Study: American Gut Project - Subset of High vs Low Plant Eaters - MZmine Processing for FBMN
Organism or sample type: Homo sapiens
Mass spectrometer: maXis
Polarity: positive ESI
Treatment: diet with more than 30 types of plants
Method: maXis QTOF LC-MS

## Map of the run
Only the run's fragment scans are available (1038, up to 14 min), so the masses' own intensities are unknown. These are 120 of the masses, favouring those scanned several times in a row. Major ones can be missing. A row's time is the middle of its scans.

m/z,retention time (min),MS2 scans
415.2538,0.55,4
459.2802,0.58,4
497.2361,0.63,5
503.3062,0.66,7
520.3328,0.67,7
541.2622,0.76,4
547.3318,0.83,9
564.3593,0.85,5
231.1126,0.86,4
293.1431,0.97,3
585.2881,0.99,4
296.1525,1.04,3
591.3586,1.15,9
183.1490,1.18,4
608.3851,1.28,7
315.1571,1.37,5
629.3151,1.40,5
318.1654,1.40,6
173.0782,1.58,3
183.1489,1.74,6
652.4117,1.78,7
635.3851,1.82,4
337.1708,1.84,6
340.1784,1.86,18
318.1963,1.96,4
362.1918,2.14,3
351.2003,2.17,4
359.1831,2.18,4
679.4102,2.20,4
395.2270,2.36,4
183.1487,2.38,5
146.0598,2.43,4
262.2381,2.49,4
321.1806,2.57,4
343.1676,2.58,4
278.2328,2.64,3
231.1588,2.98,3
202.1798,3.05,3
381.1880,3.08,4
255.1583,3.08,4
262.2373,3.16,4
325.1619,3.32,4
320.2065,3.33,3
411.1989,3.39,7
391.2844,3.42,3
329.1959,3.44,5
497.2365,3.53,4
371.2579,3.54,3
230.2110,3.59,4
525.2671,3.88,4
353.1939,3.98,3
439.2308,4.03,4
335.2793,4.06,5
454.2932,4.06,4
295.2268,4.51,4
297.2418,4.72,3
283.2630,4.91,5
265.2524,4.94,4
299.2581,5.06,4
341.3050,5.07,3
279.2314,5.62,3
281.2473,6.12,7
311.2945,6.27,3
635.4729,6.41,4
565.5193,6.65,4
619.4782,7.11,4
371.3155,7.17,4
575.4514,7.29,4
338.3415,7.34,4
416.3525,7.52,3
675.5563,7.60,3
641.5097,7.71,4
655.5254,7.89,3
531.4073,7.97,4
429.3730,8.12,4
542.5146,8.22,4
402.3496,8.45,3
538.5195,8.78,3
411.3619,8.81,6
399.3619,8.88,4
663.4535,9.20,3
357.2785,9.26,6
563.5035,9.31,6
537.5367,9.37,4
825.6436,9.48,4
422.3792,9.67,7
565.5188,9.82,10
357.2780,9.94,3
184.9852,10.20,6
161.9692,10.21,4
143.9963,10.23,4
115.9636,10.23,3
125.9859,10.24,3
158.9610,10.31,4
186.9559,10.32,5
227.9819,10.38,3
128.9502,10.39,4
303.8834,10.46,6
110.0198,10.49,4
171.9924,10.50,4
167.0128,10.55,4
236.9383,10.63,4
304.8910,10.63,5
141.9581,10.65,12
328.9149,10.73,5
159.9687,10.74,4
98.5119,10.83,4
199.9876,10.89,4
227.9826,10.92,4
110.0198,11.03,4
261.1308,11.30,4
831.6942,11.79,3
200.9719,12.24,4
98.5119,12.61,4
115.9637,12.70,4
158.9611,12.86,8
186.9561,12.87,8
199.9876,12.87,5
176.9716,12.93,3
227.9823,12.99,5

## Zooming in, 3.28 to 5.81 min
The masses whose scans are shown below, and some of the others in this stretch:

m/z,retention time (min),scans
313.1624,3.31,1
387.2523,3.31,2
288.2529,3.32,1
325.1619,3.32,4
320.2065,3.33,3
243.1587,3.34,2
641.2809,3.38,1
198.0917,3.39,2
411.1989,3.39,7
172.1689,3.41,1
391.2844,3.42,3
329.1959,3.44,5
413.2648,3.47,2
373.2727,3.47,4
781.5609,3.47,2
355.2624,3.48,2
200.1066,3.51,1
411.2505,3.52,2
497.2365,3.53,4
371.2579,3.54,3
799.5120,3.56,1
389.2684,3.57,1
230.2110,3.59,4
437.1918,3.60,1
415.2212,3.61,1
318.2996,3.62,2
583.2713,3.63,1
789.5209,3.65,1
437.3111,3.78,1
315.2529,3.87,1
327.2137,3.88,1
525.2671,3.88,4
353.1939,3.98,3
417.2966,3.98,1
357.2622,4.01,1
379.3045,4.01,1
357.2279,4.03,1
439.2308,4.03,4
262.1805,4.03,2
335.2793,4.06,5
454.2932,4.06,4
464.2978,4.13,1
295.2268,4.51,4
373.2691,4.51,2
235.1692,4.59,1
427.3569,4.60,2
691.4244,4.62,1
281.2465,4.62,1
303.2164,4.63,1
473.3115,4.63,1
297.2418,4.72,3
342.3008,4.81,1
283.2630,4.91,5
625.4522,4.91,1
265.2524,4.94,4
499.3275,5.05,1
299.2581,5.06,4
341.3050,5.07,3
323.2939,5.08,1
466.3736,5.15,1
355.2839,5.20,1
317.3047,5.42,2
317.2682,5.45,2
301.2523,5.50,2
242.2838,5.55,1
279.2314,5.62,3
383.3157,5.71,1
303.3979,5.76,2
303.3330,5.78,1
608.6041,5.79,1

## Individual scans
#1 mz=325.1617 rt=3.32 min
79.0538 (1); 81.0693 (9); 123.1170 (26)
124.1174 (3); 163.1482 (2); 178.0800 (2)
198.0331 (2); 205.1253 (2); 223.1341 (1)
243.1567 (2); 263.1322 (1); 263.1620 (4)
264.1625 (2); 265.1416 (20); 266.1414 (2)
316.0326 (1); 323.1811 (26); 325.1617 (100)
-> Likely formula C15H26O6 ([M+Na]+, ion C15H26NaO6+). Estimated probability 0.96.
Annotated peaks:
- m/z 79.0538 C6H7+
- m/z 81.0693 C6H9+
- m/z 123.1170 C9H15+
- m/z 163.1482 C12H19+ (loss of C3H7NaO6)
- m/z 243.1567 C11H24NaO4+ (loss of C4H2O2)
- m/z 265.1416 C15H21O4+
- m/z 325.1617 precursor
Ranked candidates for C15H26O6 [M+Na]+:
- 2,2-bis(acetyloxymethyl)heptyl acetate, CCCCCC(COC(C)=O)(COC(C)=O)COC(C)=O, p=8%
- (3,6-diacetyloxy-2,4-dimethylheptyl) acetate, CC(=O)OCC(C)C(OC(C)=O)C(C)CC(C)OC(C)=O, p=8%
- not listed, p=84%

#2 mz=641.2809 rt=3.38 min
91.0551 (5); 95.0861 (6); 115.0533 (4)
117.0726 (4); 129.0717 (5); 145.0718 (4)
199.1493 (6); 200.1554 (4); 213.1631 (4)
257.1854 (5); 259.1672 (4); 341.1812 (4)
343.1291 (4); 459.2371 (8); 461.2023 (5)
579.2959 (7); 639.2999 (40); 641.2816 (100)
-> No annotation.

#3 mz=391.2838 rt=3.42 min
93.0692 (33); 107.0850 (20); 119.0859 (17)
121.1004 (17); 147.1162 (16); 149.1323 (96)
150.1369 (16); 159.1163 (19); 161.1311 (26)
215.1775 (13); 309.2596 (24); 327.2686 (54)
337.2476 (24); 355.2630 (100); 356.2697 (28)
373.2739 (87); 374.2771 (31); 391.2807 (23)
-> Likely formula C24H38O4 ([M+H]+, ion C24H39O4+). Estimated probability 0.94. Class: Steroids and steroid derivatives.
Annotated peaks:
- m/z 93.0692 C7H9+
- m/z 107.0850 C8H11+
- m/z 119.0859 C9H11+
- m/z 121.1004 C9H13+
- m/z 147.1162 C11H15+
- m/z 149.1323 C11H17+
- m/z 159.1163 C12H15+
- m/z 161.1311 C12H17+
- m/z 355.2630 C24H35O2+ (loss of 2 H2O)
- m/z 356.2697 C24H36O2+•
Ranked candidates for C24H38O4 [M+H]+:
- 12-Ketolithocholic acid, CC(CCC(=O)O)C1CCC2C3CCC4CC(O)CCC4(C)C3CC(=O)C12C, p=20%
- 3beta-Hydroxy-11-oxo-5beta-cholan-24-oic Acid, CC(CCC(=O)O)C1CCC2C3CCC4CC(O)CCC4(C)C3C(=O)CC12C, p=6%
- 3a,7k-chenodeoxy-cholic-acid, CC(CCC(=O)O)C1CCC2C3C(=O)CC4CC(O)CCC4(C)C3CCC12C, p=6%
- 7beta-Hydroxy-12-oxo-5beta-cholan-24-oic Acid, CC(CCC(=O)O)C1CCC2C3C(O)CC4CCCCC4(C)C3CC(=O)C12C, p=3%
- not listed, p=65%

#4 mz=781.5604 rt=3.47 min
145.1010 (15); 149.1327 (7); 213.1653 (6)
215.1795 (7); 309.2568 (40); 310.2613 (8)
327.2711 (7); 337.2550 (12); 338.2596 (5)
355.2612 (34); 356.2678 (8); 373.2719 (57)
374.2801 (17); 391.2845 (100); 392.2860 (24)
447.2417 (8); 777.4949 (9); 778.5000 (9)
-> Comes out with scan 3, and the two masses fit one molecule, C24H38O4, as [M+H]+ there and [2M+H]+ here. So this ion is probably C48H77O8+.
Annotated peaks:
- m/z 145.1010 C11H13+
- m/z 149.1327 C11H17+
- m/z 215.1795 C16H23+
- m/z 309.2568 C23H33+
- m/z 355.2612 C24H35O2+
- m/z 373.2719 C24H37O3+
- m/z 374.2801 C24H38O3+•

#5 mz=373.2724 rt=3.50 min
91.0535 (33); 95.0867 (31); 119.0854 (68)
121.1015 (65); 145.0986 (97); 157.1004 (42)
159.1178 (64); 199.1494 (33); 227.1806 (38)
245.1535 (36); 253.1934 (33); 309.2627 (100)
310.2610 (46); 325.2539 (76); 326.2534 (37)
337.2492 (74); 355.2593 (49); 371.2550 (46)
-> Composition C24H37O3+; not identified further. This scan alone may not settle the call.

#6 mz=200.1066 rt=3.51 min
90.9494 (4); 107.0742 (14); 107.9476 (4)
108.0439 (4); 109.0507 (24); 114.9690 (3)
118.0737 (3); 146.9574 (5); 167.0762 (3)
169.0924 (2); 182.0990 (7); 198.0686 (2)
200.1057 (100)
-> Likely formula C13H13NO ([M+H]+, ion C13H14NO+).

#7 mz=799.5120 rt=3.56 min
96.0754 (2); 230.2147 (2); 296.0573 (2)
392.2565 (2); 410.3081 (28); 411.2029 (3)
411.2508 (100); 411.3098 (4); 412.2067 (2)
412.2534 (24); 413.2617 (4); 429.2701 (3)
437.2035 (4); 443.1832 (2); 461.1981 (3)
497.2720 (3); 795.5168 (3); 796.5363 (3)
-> Tentative composition C48H72NaO8+. Estimated probability 0.89.
Annotated peaks:
- m/z 411.2508 C26H35O4+

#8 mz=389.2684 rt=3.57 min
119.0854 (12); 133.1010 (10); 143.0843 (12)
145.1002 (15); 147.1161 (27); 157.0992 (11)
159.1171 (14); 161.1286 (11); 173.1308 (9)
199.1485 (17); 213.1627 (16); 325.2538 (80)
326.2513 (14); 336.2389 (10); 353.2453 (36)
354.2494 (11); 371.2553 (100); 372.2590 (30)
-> Composition C24H37O4+; not identified further.

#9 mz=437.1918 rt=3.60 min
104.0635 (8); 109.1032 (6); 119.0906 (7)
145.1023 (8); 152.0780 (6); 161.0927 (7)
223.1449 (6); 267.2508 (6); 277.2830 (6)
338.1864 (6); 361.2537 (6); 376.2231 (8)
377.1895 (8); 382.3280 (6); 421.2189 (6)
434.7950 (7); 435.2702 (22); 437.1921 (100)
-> Tentative composition C24H30NaO6+. This scan alone may not settle the call.

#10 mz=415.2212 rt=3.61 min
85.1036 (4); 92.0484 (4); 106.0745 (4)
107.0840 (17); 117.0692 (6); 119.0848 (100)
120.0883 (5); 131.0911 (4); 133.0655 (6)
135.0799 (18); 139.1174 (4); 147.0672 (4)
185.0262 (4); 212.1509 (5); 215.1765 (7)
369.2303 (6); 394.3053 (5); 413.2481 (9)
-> Low-mass fragments fit 135.0799 C9H11O+, 119.0848 C9H11+, 117.0692 C9H9+.

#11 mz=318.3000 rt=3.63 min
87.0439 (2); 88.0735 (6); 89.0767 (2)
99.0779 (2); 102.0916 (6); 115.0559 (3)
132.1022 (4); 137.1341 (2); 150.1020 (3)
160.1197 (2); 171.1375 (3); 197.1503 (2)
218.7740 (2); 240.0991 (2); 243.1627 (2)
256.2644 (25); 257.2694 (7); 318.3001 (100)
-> Likely formula C18H39NO3 ([M+H]+, ion C18H40NO3+).

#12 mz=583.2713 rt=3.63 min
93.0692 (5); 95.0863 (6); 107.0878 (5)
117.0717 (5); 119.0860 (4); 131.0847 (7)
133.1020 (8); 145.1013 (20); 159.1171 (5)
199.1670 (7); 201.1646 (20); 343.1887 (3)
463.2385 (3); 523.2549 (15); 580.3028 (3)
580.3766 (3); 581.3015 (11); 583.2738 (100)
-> Tentative composition C27H44NaO12+. This scan alone may not settle the call.

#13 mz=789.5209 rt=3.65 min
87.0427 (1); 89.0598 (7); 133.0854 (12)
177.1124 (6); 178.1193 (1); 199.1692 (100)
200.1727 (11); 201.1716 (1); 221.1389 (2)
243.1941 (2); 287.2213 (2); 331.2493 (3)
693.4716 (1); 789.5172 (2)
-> Tentative composition C38H77O16+. Estimated probability 0.89. Class: Fatty Acyls.
Annotated peaks:
- m/z 89.0598 C4H9O2+
- m/z 133.0854 C6H13O3+
- m/z 177.1124 C8H17O4+
- m/z 199.1692 C12H23O2+
- m/z 789.5172 precursor

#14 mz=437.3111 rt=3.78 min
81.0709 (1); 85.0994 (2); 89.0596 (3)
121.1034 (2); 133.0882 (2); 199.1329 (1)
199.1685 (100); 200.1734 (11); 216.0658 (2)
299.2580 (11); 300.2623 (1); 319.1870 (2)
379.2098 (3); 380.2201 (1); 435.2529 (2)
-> Tentatively CCCCCCCCCC(=O)OCCOCCOCCOCCOCCOCCO (C22H44O8, [M+H]+). Estimated probability 0.56. Class: Fatty Acyls.
Annotated peaks:
- m/z 199.1685 C12H23O2+
- m/z 299.2580 C18H35O3+ (loss of C4H10O5)
Ranked candidates for C22H44O8 [M+H]+:
- CCCCCCCCCC(=O)OCCOCCOCCOCCOCCOCCO, p=56%
- not listed, p=44%

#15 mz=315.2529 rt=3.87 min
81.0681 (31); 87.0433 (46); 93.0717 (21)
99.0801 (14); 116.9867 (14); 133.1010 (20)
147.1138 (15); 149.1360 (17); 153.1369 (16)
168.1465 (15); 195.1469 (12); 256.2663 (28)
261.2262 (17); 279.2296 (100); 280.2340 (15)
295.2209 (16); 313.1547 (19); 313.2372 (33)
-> Composition C18H35O4+; not identified further. Much of the strong signal is not assigned to this ion.

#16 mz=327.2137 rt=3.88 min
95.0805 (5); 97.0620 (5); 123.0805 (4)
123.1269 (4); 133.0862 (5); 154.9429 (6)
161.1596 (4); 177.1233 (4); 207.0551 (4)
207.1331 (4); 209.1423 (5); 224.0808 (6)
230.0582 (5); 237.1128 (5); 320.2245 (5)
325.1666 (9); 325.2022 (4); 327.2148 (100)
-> Composition C16H32NaO5+; not identified further. Another ion of the same compound would help confirm this.

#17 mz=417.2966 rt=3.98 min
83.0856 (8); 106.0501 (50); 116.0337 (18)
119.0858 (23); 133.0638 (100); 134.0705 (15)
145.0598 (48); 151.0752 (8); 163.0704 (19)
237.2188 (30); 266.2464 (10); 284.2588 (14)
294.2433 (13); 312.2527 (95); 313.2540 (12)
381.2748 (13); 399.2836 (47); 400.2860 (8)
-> Likely formula C21H40N2O6 ([M+H]+, ion C21H41N2O6+). Estimated probability 0.93.
Annotated peaks:
- m/z 83.0856 C6H11+
- m/z 106.0501 C3H8NO3+
- m/z 116.0337 C4H6NO3+
- m/z 119.0858 C9H11+
- m/z 133.0638 C9H9O+
- m/z 145.0598 C5H9N2O3+
- m/z 151.0752 C9H11O2+
- m/z 163.0704 C5H11N2O4+
- m/z 266.2464 C17H32NO+ (loss of C4H9NO5)
- m/z 312.2527 C18H34NO3+ (loss of C3H7NO3)
- m/z 399.2836 C21H39N2O5+ (loss of H2O)
Ranked candidates for C21H40N2O6 [M+H]+:
- CCCCCCCCCCCCCC(O)CC(=O)NCC(=O)NC(CO)C(=O)O (in silico), p=13%
- CC(C)CCCCCCCCCCC(O)CC(=O)NCC(=O)NC(CO)C(=O)O (in silico), p=5%
- not listed, p=82%

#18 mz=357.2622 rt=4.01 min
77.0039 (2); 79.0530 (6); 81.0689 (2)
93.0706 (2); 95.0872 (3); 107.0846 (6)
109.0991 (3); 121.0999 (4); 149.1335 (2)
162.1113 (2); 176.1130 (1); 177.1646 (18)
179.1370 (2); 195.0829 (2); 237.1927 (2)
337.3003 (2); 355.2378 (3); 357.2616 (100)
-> Tentative composition C18H38NaO5+. Another ion of the same compound would help confirm this.

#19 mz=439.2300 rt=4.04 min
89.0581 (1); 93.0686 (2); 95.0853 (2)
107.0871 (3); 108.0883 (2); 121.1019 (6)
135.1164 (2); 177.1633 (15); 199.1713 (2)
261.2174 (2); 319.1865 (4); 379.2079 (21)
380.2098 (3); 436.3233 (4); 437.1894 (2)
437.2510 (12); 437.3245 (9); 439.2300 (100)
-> Tentative composition C21H36NaO8+. This scan alone may not settle the call. Estimated probability 0.78.
Annotated peaks:
- m/z 93.0686 C7H9+
- m/z 95.0853 C7H11+
- m/z 135.1164 C10H15+
- m/z 177.1633 C13H21+
- m/z 261.2174 C16H30NaO+ (loss of C5H6O7)
- m/z 319.1865 C17H28NaO4+ (loss of C4H8O4)
- m/z 379.2079 C19H32NaO6+ (loss of C2H4O2)
- m/z 439.2300 precursor

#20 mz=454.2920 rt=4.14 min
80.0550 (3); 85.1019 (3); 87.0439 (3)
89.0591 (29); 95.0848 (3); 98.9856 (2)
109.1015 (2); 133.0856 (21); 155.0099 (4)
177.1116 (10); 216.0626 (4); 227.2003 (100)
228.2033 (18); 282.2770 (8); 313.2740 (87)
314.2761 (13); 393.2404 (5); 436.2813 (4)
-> Level 3: LPE 16:0 | C21H44NO7P | [M+H]+.
Annotated peaks:
- m/z 89.0591 C4H9O2+
- m/z 133.0856 C6H13O3+
- m/z 177.1116 C8H17O4+
- m/z 216.0626 C5H15NO6P+
- m/z 227.2003 C14H27O2+
- m/z 436.2813 C21H43NO6P+ (loss of H2O)

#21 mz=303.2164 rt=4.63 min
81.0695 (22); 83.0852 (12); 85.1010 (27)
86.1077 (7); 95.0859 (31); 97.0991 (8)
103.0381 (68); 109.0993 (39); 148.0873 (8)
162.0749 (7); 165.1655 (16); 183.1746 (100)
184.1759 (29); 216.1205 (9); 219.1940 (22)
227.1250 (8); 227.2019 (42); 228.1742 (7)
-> Likely formula C16H30O5 ([M+H]+, ion C16H31O5+). Estimated probability 0.96. Class: Fatty Acyls.
Annotated peaks:
- m/z 81.0695 C6H9+
- m/z 83.0852 C6H11+
- m/z 85.1010 C6H13+
- m/z 95.0859 C7H11+
- m/z 103.0381 C4H7O3+
- m/z 183.1746 C12H23O+ (loss of C4H8O4)
- m/z 219.1940 C12H27O3+ (loss of C4H4O2)
Ranked candidates for C16H30O5 [M+H]+:
- 2-(2-dodecanoyloxyethoxy)acetic acid, CCCCCCCCCCCC(=O)OCCOCC(=O)O, p=18%
- not listed, p=82%

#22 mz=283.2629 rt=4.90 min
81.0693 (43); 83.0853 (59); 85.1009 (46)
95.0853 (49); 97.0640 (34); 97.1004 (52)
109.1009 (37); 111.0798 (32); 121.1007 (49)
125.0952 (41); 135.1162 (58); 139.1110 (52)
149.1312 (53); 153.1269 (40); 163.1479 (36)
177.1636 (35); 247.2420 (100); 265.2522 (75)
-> Composition C18H35O2+; not identified further. Possibly formed in the source. Estimated probability 1.00.
Annotated peaks:
- m/z 81.0693 C6H9+
- m/z 83.0853 C6H11+
- m/z 85.1009 C6H13+ (loss of C12H22O2)
- m/z 95.0853 C7H11+ (loss of C11H24O2)
- m/z 97.0640 C6H9O+ (loss of C12H26O)
- m/z 97.1004 C7H13+ (loss of C11H22O2)
- m/z 109.1009 C8H13+ (loss of C10H22O2)
- m/z 111.0798 C7H11O+ (loss of C11H24O)
- m/z 121.1007 C9H13+
- m/z 125.0952 C8H13O+ (loss of C10H22O)
- m/z 135.1162 C10H15+
- m/z 139.1110 C9H15O+ (loss of C9H20O)
- m/z 149.1312 C11H17+
- m/z 153.1269 C10H17O+ (loss of C8H18O)
- m/z 247.2420 C18H31+ (loss of 2 H2O)
- m/z 265.2522 C18H33O+ (loss of H2O)

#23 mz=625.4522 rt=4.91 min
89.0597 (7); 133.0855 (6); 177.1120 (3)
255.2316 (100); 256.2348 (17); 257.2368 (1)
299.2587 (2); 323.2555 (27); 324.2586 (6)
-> Composition C32H65O11+; not identified further. Estimated probability 0.96. Class: Fatty Acyls.
Annotated peaks:
- m/z 89.0597 C4H9O2+
- m/z 133.0855 C6H13O3+
- m/z 255.2316 C16H31O2+

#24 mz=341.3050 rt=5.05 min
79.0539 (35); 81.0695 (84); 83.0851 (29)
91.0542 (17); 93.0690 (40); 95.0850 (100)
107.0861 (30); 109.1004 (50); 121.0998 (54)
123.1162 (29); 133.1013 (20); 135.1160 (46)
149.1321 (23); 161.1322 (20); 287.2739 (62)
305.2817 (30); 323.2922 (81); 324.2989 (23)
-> Likely formula C21H40O3 ([M+H]+, ion C21H41O3+). Estimated probability 0.98.
Annotated peaks:
- m/z 79.0539 C6H7+
- m/z 81.0695 C6H9+
- m/z 83.0851 C6H11+
- m/z 91.0542 C7H7+
- m/z 93.0690 C7H9+
- m/z 95.0850 C7H11+
- m/z 107.0861 C8H11+
- m/z 109.1004 C8H13+
- m/z 121.0998 C9H13+
- m/z 123.1162 C9H15+
- m/z 133.1013 C10H13+
- m/z 135.1160 C10H15+
- m/z 149.1321 C11H17+
- m/z 161.1322 C12H17+
Ranked candidates for C21H40O3 [M+H]+:
- henicosa-12,15-diene-1,2,4-triol, CCCCCC=CCC=CCCCCCCCC(O)CC(O)CO, p=27%
- henicosa-12,15-diene-1,2,3-triol, CCCCCC=CCC=CCCCCCCCCC(O)C(O)CO, p=5%
- not listed, p=68%

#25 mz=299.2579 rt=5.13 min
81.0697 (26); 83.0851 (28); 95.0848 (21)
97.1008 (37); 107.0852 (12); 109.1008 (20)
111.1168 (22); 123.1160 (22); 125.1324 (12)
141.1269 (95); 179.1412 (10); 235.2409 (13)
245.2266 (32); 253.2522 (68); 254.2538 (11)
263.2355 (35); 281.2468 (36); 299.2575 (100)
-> Composition C18H35O3+; not identified further. Estimated probability 1.00. Class: Fatty Acyls.
Annotated peaks:
- m/z 81.0697 C6H9+
- m/z 83.0851 C6H11+
- m/z 95.0848 C7H11+
- m/z 97.1008 C7H13+
- m/z 107.0852 C8H11+
- m/z 109.1008 C8H13+ (loss of C10H22O3)
- m/z 111.1168 C8H15+ (loss of C10H20O3)
- m/z 123.1160 C9H15+ (loss of C9H20O3)
- m/z 125.1324 C9H17+ (loss of C9H18O3)
- m/z 141.1269 C9H17O+ (loss of C9H18O2)
- m/z 235.2409 C17H31+ (loss of CH2O2 + H2O)
- m/z 253.2522 C17H33O+ (loss of CH2O2)
- m/z 263.2355 C18H31O+ (loss of 2 H2O)
- m/z 281.2468 C18H33O2+ (loss of H2O)
- m/z 299.2575 precursor

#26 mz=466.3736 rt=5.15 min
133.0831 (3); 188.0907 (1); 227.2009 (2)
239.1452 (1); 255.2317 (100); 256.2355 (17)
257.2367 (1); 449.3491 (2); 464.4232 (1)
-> Tentatively CCCCCCCCCCCCCC(=O)OCCOCCOCCOCCOCCO or a related isomer (C24H48O7, [M+NH4]+). Estimated probability 0.67.
Annotated peaks:
- m/z 255.2317 C16H31O2+

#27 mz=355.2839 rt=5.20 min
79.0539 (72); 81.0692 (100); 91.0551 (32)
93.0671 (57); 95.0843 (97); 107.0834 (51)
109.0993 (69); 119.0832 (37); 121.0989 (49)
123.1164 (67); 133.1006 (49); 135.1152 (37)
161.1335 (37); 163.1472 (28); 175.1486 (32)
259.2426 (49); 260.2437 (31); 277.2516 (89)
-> Composition C21H39O4+; not identified further. This scan alone may not settle the call.

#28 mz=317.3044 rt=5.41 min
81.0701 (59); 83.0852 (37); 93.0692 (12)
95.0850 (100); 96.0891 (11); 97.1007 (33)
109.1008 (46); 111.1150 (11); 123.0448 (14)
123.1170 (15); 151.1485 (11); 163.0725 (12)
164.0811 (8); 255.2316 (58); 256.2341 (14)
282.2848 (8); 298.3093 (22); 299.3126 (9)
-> Likely formula C19H40O3 ([M+H]+, ion C19H41O3+). Estimated probability 0.96. Class: Fatty Acyls.
Annotated peaks:
- m/z 81.0701 C6H9+
- m/z 83.0852 C6H11+
- m/z 93.0692 C7H9+
- m/z 95.0850 C7H11+
- m/z 97.1007 C7H13+
- m/z 109.1008 C8H13+
- m/z 123.1170 C9H15+
- m/z 151.1485 C11H19+
- m/z 255.2316 C16H31O2+

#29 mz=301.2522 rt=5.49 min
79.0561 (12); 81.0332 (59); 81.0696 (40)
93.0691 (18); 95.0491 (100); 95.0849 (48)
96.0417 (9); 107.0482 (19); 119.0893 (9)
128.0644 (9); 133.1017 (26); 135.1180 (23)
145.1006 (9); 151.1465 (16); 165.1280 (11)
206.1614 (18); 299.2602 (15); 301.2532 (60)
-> Composition C21H33O+; not identified further. Estimated probability 0.98.
Annotated peaks:
- m/z 81.0332 C5H5O+
- m/z 81.0696 C6H9+
- m/z 93.0691 C7H9+
- m/z 95.0491 C6H7O+
- m/z 95.0849 C7H11+
- m/z 107.0482 C7H7O+ (loss of C14H26)
- m/z 145.1006 C11H13+ (loss of C10H20O)
- m/z 301.2532 precursor
Ranked candidates:
- Allylestrenol, C=CCC1(O)CCC2C3CCC4=CCCCC4C3CCC21C as [M+H]+, p=25%
- Pregnanetriol, CC(O)C1(O)CCC2C3CCC4CC(O)CCC4(C)C3CCC21C as [M+H-2H2O]+, p=6%
- 2-[(1E,8Z,11Z)-heptadeca-1,8,11-trienyl]furan, CCCCCC=CCC=CCCCCCC=Cc1ccco1 as [M+H]+, p=3%
- not listed, p=66%

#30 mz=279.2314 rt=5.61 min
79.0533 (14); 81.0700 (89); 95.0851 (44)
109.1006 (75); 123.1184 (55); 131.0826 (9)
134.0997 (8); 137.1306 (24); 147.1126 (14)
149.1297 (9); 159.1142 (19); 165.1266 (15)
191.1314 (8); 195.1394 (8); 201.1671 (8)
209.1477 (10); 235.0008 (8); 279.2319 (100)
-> Composition C18H31O2+; not identified further. This scan alone may not settle the call. Estimated probability 0.97.
Annotated peaks:
- m/z 79.0533 C6H7+
- m/z 81.0700 C6H9+ (loss of C12H22O2)
- m/z 95.0851 C7H11+ (loss of C11H20O2)
- m/z 109.1006 C8H13+ (loss of C10H18O2)
- m/z 165.1266 C11H17O+ (loss of C7H14O)
- m/z 279.2319 precursor

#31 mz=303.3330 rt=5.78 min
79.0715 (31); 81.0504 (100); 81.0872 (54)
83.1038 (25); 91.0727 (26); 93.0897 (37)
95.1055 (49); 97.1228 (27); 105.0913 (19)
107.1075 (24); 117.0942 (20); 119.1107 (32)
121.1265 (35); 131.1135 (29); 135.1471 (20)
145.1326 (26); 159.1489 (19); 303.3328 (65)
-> Unassigned.

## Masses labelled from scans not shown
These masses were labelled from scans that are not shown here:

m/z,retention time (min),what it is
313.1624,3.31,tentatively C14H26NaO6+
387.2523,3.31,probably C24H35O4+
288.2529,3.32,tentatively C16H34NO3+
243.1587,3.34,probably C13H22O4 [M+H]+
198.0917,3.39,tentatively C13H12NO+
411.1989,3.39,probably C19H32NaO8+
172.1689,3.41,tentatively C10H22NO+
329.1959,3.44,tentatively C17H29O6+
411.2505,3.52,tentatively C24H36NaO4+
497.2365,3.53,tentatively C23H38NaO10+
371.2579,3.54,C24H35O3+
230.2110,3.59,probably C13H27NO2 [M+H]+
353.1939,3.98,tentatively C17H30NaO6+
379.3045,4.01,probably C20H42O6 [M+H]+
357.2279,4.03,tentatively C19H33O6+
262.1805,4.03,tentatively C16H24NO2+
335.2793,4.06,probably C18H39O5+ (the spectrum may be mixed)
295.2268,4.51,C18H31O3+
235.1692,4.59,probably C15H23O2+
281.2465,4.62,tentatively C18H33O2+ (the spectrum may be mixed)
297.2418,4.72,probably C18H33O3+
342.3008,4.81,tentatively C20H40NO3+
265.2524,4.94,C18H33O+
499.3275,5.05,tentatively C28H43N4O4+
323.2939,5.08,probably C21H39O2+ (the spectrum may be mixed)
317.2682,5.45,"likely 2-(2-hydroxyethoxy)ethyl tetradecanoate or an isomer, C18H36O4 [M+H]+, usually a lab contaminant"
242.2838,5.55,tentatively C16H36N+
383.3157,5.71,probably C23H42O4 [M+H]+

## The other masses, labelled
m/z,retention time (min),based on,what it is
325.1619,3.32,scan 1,probably C15H26O6 [M+Na]+
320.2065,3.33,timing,probably [M+NH4]+ of the molecule that gives 325.1619 (C15H26O6)
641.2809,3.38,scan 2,no label
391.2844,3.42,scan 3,probably C24H38O4 [M+H]+
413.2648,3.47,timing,probably [M+Na]+ of the molecule that gives 391.2844 (C24H38O4)
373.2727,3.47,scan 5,probably C24H37O3+
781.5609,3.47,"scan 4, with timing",probably [2M+H]+ of the molecule that gives 391.2844 (C24H38O4)
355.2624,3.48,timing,probably [M+H-2H2O]+ of the molecule that gives 391.2844 (C24H38O4)
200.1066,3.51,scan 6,probably C13H13NO [M+H]+
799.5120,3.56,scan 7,tentatively C48H72NaO8+
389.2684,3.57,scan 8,probably C24H37O4+
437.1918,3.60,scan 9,tentatively C24H30NaO6+
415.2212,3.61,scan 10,no label
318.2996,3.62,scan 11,probably C18H39NO3 [M+H]+
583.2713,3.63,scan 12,tentatively C27H44NaO12+
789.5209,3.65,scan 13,tentatively C38H77O16+
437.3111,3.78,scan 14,"tentatively CCCCCCCCCC(=O)OCCOCCOCCOCCOCCOCCO, C22H44O8 [M+H]+, usually a lab contaminant"
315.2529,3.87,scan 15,probably C18H35O4+ (the spectrum may be mixed)
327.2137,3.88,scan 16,probably C16H32NaO5+
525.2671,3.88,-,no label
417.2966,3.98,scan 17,probably C21H40N2O6 [M+H]+
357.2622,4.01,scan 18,tentatively C18H38NaO5+
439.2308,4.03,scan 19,tentatively C21H36NaO8+
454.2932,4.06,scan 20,"LPE 16:0, C21H44NO7P [M+H]+"
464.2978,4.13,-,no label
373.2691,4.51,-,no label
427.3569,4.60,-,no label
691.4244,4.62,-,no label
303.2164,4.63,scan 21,probably C16H30O5 [M+H]+
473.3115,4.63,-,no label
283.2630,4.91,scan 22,C18H35O2+
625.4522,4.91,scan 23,C32H65O11+
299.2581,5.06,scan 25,C18H35O3+
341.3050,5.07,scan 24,probably C21H40O3 [M+H]+
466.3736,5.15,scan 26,"tentatively CCCCCCCCCCCCCC(=O)OCCOCCOCCOCCOCCO or an isomer, C24H48O7 [M+NH4]+, usually a lab contaminant"
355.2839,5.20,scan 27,probably C21H39O4+
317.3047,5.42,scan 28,probably C19H40O3 [M+H]+
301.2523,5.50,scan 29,C21H33O+
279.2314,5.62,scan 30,probably C18H31O2+
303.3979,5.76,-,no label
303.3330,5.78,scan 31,no label
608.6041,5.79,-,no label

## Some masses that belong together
- At 3.32 min, 2 masses probably come from one molecule, C15H26O6: 325.1619 [M+Na]+ and 320.2065 [M+NH4]+.
- At 3.42 min, 4 masses probably come from one molecule, C24H38O4: 391.2844 [M+H]+, 413.2648 [M+Na]+, 355.2624 [M+H-2H2O]+ and 781.5609 [2M+H]+.